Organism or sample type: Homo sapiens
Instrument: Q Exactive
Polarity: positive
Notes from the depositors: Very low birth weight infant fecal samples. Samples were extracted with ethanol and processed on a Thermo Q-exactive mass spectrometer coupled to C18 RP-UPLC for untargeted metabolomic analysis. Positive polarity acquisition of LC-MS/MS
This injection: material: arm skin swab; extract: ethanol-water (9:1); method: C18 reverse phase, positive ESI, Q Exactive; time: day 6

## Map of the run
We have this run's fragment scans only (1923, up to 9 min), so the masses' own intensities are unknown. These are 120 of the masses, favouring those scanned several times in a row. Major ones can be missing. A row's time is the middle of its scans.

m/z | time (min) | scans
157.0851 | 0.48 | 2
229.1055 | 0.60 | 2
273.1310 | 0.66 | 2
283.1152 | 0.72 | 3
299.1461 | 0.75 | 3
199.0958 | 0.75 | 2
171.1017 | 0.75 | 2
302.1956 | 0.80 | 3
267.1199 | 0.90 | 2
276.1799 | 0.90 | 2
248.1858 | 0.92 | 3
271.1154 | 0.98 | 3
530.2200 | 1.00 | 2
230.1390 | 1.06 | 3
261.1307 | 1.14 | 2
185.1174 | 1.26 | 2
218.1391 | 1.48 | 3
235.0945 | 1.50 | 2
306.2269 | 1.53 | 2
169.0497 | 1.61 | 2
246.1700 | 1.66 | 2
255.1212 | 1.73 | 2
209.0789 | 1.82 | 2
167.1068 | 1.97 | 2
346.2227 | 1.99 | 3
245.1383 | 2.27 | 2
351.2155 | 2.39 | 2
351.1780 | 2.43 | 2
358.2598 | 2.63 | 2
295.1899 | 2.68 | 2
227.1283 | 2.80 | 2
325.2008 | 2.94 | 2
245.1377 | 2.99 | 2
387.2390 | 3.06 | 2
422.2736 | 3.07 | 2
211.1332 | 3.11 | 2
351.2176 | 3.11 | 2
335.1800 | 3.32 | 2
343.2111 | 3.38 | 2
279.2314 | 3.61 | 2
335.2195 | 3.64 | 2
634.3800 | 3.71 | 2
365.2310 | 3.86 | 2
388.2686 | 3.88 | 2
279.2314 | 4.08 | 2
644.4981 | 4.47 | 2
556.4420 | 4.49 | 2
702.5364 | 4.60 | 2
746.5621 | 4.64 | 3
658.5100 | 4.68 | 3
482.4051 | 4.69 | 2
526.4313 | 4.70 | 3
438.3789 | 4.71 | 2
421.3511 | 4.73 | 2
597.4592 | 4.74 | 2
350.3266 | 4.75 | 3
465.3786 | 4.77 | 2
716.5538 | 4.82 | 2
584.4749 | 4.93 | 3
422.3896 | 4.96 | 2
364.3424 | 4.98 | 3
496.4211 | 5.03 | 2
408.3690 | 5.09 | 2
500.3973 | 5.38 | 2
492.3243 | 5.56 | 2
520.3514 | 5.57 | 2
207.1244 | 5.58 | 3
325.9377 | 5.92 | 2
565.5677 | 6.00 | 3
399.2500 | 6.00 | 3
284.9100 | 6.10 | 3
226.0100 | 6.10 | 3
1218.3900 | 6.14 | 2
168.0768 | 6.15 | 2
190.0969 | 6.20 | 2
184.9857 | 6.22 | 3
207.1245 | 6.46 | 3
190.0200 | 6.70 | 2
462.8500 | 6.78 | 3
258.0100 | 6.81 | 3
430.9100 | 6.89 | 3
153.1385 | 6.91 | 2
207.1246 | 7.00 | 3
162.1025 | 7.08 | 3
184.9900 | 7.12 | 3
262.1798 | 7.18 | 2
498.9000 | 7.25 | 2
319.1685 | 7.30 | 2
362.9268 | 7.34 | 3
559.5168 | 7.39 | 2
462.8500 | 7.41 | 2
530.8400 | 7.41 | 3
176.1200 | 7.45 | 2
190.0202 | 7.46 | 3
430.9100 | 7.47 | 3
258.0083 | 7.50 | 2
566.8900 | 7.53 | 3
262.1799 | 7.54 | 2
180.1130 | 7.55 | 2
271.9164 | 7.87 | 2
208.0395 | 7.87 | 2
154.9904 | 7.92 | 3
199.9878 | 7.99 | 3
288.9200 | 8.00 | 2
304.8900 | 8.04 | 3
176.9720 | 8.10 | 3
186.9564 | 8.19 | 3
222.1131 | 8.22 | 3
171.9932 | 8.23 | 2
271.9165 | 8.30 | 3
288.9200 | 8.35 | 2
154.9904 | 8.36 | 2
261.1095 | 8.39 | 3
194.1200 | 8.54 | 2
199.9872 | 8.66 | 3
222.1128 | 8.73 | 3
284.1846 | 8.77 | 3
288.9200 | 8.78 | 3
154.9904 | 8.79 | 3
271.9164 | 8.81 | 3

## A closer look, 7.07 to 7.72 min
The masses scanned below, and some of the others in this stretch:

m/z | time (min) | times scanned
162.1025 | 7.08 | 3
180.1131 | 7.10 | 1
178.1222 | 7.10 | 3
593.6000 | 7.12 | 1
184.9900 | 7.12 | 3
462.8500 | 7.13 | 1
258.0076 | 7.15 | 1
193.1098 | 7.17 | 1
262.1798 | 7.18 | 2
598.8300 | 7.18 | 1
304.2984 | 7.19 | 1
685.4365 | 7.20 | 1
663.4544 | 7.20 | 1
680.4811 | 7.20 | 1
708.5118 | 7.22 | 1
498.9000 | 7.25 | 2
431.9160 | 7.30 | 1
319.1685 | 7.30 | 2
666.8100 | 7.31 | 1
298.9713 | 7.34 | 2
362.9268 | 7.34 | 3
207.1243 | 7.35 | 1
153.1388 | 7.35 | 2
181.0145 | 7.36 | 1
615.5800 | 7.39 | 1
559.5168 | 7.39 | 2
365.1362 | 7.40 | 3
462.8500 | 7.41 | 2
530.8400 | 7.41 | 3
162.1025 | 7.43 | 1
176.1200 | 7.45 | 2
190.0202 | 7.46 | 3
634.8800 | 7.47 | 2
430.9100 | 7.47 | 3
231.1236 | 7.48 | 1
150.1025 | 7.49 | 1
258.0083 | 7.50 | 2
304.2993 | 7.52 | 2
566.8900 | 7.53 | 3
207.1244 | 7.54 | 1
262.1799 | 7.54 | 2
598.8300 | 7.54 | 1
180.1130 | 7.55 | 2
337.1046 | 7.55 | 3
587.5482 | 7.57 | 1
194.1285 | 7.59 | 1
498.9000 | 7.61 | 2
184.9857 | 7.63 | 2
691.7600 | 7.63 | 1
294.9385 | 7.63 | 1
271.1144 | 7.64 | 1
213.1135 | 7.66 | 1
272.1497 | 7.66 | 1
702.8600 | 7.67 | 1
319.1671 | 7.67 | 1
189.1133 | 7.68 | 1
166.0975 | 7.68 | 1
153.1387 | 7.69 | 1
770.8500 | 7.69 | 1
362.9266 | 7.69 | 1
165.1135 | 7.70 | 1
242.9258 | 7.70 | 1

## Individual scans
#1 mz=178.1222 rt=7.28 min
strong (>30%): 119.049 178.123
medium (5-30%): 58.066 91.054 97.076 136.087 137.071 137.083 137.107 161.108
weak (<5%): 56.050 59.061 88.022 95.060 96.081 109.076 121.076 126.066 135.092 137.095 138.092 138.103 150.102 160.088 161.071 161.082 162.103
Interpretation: C11H16NO+; most likely C11H16NO as [M]+. No structure assigned. A better scan would help confirm this. Estimated probability 0.74.
Chance of each structure for C11H16NO [M]+: trimethyl(phenacyl)azanium, C[N+](C)(C)CC(=O)c1ccccc1 26% | (3-formylphenyl)methyl-trimethylazanium, C[N+](C)(C)Cc1cccc(C=O)c1 3% | (2-formylphenyl)methyl-trimethylazanium, C[N+](C)(C)Cc1ccccc1C=O 3% | not listed 68%
Peak assignments: 178.123 C11H16NO+ precursor | 138.092 C8H12NO+ (loss of C3H4) | 119.049 C8H7O+ (loss of C3H9N) | 96.081 C6H10N+ (loss of C5H6O) | 91.054 C7H7+ (loss of C4H9NO) | 58.066 C3H8N+ | 56.050 C3H6N+

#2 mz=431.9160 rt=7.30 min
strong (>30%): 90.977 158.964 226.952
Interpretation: Likely inorganic or metal-containing ion. Estimated probability 0.80.

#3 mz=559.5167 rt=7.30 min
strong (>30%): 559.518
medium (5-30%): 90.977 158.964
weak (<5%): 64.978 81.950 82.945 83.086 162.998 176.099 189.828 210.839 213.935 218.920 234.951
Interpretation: Likely inorganic or metal-containing ion. Estimated probability 0.80.

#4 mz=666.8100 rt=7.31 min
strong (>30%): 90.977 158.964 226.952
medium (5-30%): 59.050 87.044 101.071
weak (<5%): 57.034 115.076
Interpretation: Likely inorganic or metal-containing ion. Estimated probability 0.80.

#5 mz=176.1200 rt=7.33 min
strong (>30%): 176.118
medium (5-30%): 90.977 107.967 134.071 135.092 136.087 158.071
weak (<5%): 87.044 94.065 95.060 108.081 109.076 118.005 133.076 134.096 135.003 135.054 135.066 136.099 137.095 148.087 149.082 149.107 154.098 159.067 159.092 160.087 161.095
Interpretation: Best ion formula, uncertain: C10H14N3+. Estimated probability 0.88.
Peak assignments: 176.118 C10H14N3+ precursor | 160.087 C9H10N3+ (loss of CH4) | 159.092 C10H11N2+ (loss of NH3) | 149.107 C9H13N2+ (loss of HCN) | 148.087 C8H10N3+ (loss of C2H4) | 137.095 C7H11N3+• | 136.099 C8H12N2+• | 136.087 C7H10N3+ (loss of C3H4) | 135.092 C8H11N2+ (loss of C2H3N) | 134.096 C9H12N+ (loss of CH2N2) | 134.071 C7H8N3+ (loss of C3H6) | 133.076 C8H9N2+ (loss of C2H5N) | 109.076 C6H9N2+ (loss of C4H5N) | 108.081 C7H10N+ (loss of C3H4N2) | 95.060 C5H7N2+ (loss of C5H7N) | 94.065 C6H8N+ (loss of C4H6N2)

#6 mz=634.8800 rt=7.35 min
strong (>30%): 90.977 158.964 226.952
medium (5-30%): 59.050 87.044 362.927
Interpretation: Likely salt cluster ion. Estimated probability 0.80.

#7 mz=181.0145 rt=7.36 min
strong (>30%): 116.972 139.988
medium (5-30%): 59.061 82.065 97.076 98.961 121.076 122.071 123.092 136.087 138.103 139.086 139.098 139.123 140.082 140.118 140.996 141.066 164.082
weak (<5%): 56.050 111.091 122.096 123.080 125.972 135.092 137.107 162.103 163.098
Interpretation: Reads as nickel adduct ion (NiC6H9N3+). Estimated probability 0.54.

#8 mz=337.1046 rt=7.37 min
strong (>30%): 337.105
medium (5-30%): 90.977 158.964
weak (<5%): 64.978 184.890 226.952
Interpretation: Ion formula C18H18NaO5+; adduct and structure open. Another ion of the same compound would help confirm this.

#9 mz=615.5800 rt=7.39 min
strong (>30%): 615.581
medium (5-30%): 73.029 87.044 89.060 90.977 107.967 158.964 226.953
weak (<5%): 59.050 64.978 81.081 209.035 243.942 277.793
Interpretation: Likely inorganic or metal-containing ion. Estimated probability 0.80.

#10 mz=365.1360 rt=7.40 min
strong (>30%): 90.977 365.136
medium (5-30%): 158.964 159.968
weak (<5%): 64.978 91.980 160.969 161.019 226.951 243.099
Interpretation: Ion formula C20H22NaO5+; adduct and structure open. Another ion of the same compound would help confirm this.

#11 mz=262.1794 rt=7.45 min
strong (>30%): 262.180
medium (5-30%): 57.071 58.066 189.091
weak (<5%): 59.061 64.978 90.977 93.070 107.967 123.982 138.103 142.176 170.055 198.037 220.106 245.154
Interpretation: Ion formula C16H24NO2+; adduct and structure open. A better scan would help confirm this. Estimated probability 0.94.
Peak assignments: 262.180 C16H24NO2+ precursor | 245.154 C16H21O2+ (loss of NH3) | 189.091 C12H13O2+ (loss of C4H11N) | 93.070 C7H9+ | 58.066 C3H8N+ | 57.071 C4H9+

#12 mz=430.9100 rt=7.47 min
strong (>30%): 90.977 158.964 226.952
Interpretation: Likely salt cluster ion. Estimated probability 0.80.

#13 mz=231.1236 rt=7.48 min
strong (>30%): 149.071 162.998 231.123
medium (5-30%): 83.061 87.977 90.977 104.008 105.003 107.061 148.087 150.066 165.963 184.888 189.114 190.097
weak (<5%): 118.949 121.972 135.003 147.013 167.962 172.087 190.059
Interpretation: Ion formula C12H15N4O+; adduct and structure open. A better scan would help confirm this.

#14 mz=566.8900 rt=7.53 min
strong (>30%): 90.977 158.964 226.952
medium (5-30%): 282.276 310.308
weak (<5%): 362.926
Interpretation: Likely salt cluster ion. Estimated probability 0.80.

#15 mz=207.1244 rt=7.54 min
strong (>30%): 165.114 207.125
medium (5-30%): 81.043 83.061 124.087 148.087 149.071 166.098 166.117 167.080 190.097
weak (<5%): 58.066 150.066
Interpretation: C10H15N4O+; most likely C10H14N4O as [M+H]+. No structure assigned. Estimated probability 0.76.
Peak assignments: 207.125 C10H15N4O+ precursor | 190.097 C10H12N3O+ (loss of NH3) | 166.098 C8H12N3O+ (loss of C2H3N) | 165.114 C8H13N4+ (loss of C2H2O) | 150.066 C7H8N3O+ (loss of C3H7N) | 149.071 C8H9N2O+ (loss of C2H6N2) | 148.087 C8H10N3+ (loss of C2H5NO) | 124.087 C6H10N3+ (loss of C4H5NO) | 83.061 C4H7N2+ | 58.066 C3H8N+

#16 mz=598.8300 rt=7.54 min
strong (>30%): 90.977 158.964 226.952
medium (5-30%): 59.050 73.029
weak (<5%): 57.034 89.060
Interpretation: Likely inorganic or metal-containing ion. Estimated probability 0.80.

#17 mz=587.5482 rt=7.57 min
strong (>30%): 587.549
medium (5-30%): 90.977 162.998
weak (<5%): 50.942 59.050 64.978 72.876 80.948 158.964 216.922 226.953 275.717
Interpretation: Likely inorganic or metal-containing ion. Estimated probability 0.80.

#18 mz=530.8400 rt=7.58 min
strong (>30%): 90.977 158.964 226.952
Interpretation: Reads as salt cluster ion (C5H9O12Cl2Na7K+). Estimated probability 0.85.

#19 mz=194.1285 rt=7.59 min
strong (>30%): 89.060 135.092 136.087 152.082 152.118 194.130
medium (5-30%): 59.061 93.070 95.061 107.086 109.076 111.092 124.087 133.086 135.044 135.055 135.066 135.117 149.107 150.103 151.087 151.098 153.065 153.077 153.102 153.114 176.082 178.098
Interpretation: C10H16N3O+; most likely C10H15N3O as [M+H]+. No structure assigned. A better scan would help confirm this. Estimated probability 0.75.
Peak assignments: 194.130 C10H16N3O+ precursor | 178.098 C9H12N3O+ (loss of CH4) | 153.102 C8H13N2O+ (loss of C2H3N) | 152.118 C8H14N3+ (loss of C2H2O) | 152.082 C7H10N3O+ (loss of C3H6) | 151.087 C8H11N2O+ (loss of C2H5N) | 150.103 C8H12N3+ (loss of C2H4O) | 149.107 C9H13N2+ (loss of CH3NO) | 136.087 C7H10N3+ (loss of C3H6O) | 135.092 C8H11N2+ (loss of C2H5NO) | 135.055 C7H7N2O+ (loss of C3H9N) | 124.087 C6H10N3+ (loss of C4H6O) | 111.092 C6H11N2+ (loss of C4H5NO) | 109.076 C6H9N2+ (loss of C4H7NO) | 107.086 C8H11+ (loss of C2H5N3O) | 95.061 C5H7N2+ (loss of C5H9NO) | 93.070 C7H9+ | 59.061 C2H7N2+

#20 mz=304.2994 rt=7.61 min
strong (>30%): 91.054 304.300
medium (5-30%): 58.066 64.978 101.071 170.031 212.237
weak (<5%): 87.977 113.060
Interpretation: Benzododecinium, CCCCCCCCCCCC[N+](C)(C)Cc1ccccc1 or a close isomer (C21H38N, [M]+). Estimated probability 0.97.
Peak assignments: 304.300 C21H38N+ precursor | 212.237 C14H30N+ (loss of C7H8) | 91.054 C7H7+ | 58.066 C3H8N+

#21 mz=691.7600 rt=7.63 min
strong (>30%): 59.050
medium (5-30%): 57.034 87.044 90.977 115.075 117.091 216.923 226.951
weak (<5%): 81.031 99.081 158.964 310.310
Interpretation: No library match. Formula: undetermined. By mass alone: 87.044 C4H7O2+, 59.050 C3H7O+, 57.034 C3H5O+.

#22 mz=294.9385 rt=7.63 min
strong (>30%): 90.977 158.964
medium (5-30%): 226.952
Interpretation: Likely salt cluster ion. Estimated probability 0.80.

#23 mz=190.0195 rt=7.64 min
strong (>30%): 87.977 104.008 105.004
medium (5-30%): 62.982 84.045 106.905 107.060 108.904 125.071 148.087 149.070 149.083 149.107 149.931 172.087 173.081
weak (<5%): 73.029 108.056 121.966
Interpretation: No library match. Formula: undetermined.

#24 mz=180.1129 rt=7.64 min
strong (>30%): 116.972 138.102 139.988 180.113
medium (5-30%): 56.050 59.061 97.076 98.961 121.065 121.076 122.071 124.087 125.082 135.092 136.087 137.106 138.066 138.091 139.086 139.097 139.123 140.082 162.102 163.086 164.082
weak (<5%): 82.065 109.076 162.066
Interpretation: C9H14N3O+; most likely C9H13N3O as [M+H]+. No structure assigned.

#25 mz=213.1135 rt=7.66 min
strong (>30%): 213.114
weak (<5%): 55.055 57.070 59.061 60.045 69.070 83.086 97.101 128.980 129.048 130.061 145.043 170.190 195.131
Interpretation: Ion formula C12H13N4+; adduct and structure open. Another ion of the same compound would help confirm this.

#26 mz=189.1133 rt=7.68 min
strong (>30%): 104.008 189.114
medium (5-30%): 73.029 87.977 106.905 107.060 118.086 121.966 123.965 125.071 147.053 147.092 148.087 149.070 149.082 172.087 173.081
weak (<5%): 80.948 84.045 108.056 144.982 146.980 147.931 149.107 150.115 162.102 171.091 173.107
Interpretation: Ion formula C10H13N4+; adduct and structure open. A better scan would help confirm this.

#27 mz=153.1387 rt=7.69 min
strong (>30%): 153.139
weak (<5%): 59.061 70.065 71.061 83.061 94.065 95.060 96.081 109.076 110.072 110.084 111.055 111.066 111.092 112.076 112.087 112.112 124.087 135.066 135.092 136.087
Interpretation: Ion formula C9H17N2+; adduct and structure open.

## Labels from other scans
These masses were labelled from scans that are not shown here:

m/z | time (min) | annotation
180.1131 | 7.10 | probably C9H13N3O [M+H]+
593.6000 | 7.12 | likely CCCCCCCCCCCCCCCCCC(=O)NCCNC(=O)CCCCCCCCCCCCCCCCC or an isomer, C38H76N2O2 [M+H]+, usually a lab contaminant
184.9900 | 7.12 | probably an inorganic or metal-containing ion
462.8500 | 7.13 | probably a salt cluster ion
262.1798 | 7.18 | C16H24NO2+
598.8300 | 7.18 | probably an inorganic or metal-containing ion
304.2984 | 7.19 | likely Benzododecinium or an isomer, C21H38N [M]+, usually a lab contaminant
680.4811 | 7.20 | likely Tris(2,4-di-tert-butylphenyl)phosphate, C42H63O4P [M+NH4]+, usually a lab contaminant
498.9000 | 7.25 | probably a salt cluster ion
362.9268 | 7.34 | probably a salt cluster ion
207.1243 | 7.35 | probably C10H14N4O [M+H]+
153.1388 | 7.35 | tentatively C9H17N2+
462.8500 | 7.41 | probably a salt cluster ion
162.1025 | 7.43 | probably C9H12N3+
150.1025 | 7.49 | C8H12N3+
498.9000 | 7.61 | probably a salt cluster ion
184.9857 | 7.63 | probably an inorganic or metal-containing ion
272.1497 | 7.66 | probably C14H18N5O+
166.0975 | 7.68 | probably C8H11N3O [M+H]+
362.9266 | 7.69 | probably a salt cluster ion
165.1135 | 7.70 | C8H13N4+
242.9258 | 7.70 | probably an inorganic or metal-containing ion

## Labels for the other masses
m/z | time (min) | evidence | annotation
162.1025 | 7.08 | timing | probably [M+H-H2O]+ of the molecule that gives 180.1131 (C9H13N3O)
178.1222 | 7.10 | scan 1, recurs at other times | probably C11H16NO [M]+ (perhaps background, or a peak's tail)
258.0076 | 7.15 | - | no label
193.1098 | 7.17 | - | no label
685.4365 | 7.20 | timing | probably [M+Na]+ of the molecule that gives 680.4811 (likely Tris(2,4-di-tert-butylphenyl)phosphate), usually a lab contaminant
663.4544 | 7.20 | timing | probably [M+H]+ of the molecule that gives 680.4811 (likely Tris(2,4-di-tert-butylphenyl)phosphate), usually a lab contaminant
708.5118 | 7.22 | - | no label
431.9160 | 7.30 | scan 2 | probably an inorganic or metal-containing ion
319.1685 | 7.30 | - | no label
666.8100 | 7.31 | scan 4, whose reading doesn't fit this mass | no label
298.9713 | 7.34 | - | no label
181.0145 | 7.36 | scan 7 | probably a nickel adduct ion
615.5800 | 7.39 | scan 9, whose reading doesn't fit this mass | no label
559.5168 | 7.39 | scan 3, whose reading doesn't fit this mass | no label
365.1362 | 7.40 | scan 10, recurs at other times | probably C20H22NaO5+ (perhaps background, or a peak's tail)
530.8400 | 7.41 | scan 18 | probably a salt cluster ion
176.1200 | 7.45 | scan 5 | tentatively C10H14N3+
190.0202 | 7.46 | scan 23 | no label
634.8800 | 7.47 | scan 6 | probably a salt cluster ion
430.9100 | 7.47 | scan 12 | probably a salt cluster ion
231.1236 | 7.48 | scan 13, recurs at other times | probably C12H15N4O+ (perhaps background, or a peak's tail)
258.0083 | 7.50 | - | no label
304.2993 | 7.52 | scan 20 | Benzododecinium or an isomer, C21H38N [M]+, usually a lab contaminant
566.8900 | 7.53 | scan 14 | probably a salt cluster ion
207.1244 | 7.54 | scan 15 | probably C10H14N4O [M+H]+
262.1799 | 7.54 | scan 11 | probably C16H24NO2+
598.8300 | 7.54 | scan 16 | probably an inorganic or metal-containing ion
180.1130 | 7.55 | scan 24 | probably C9H13N3O [M+H]+
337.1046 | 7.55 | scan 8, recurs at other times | probably C18H18NaO5+ (perhaps background, or a peak's tail)
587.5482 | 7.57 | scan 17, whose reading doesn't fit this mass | no label
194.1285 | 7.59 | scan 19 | probably C10H15N3O [M+H]+
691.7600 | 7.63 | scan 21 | no label
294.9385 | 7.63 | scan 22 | probably a salt cluster ion
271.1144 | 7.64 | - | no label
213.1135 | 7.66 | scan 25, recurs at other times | probably C12H13N4+ (perhaps background, or a peak's tail)
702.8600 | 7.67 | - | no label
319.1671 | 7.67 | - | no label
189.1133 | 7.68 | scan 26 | probably C10H13N4+
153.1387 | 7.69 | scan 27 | probably C9H17N2+
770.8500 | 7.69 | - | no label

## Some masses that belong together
- At 7.10 min, 2 masses probably come from one molecule, C9H13N3O: 180.1131 [M+H]+ and 162.1025 [M+H-H2O]+.
- At 7.20 min, 3 masses probably come from one molecule, likely Tris(2,4-di-tert-butylphenyl)phosphate (C42H63O4P), usually a lab contaminant: 680.4811 [M+NH4]+, 663.4544 [M+H]+ and 685.4365 [M+Na]+.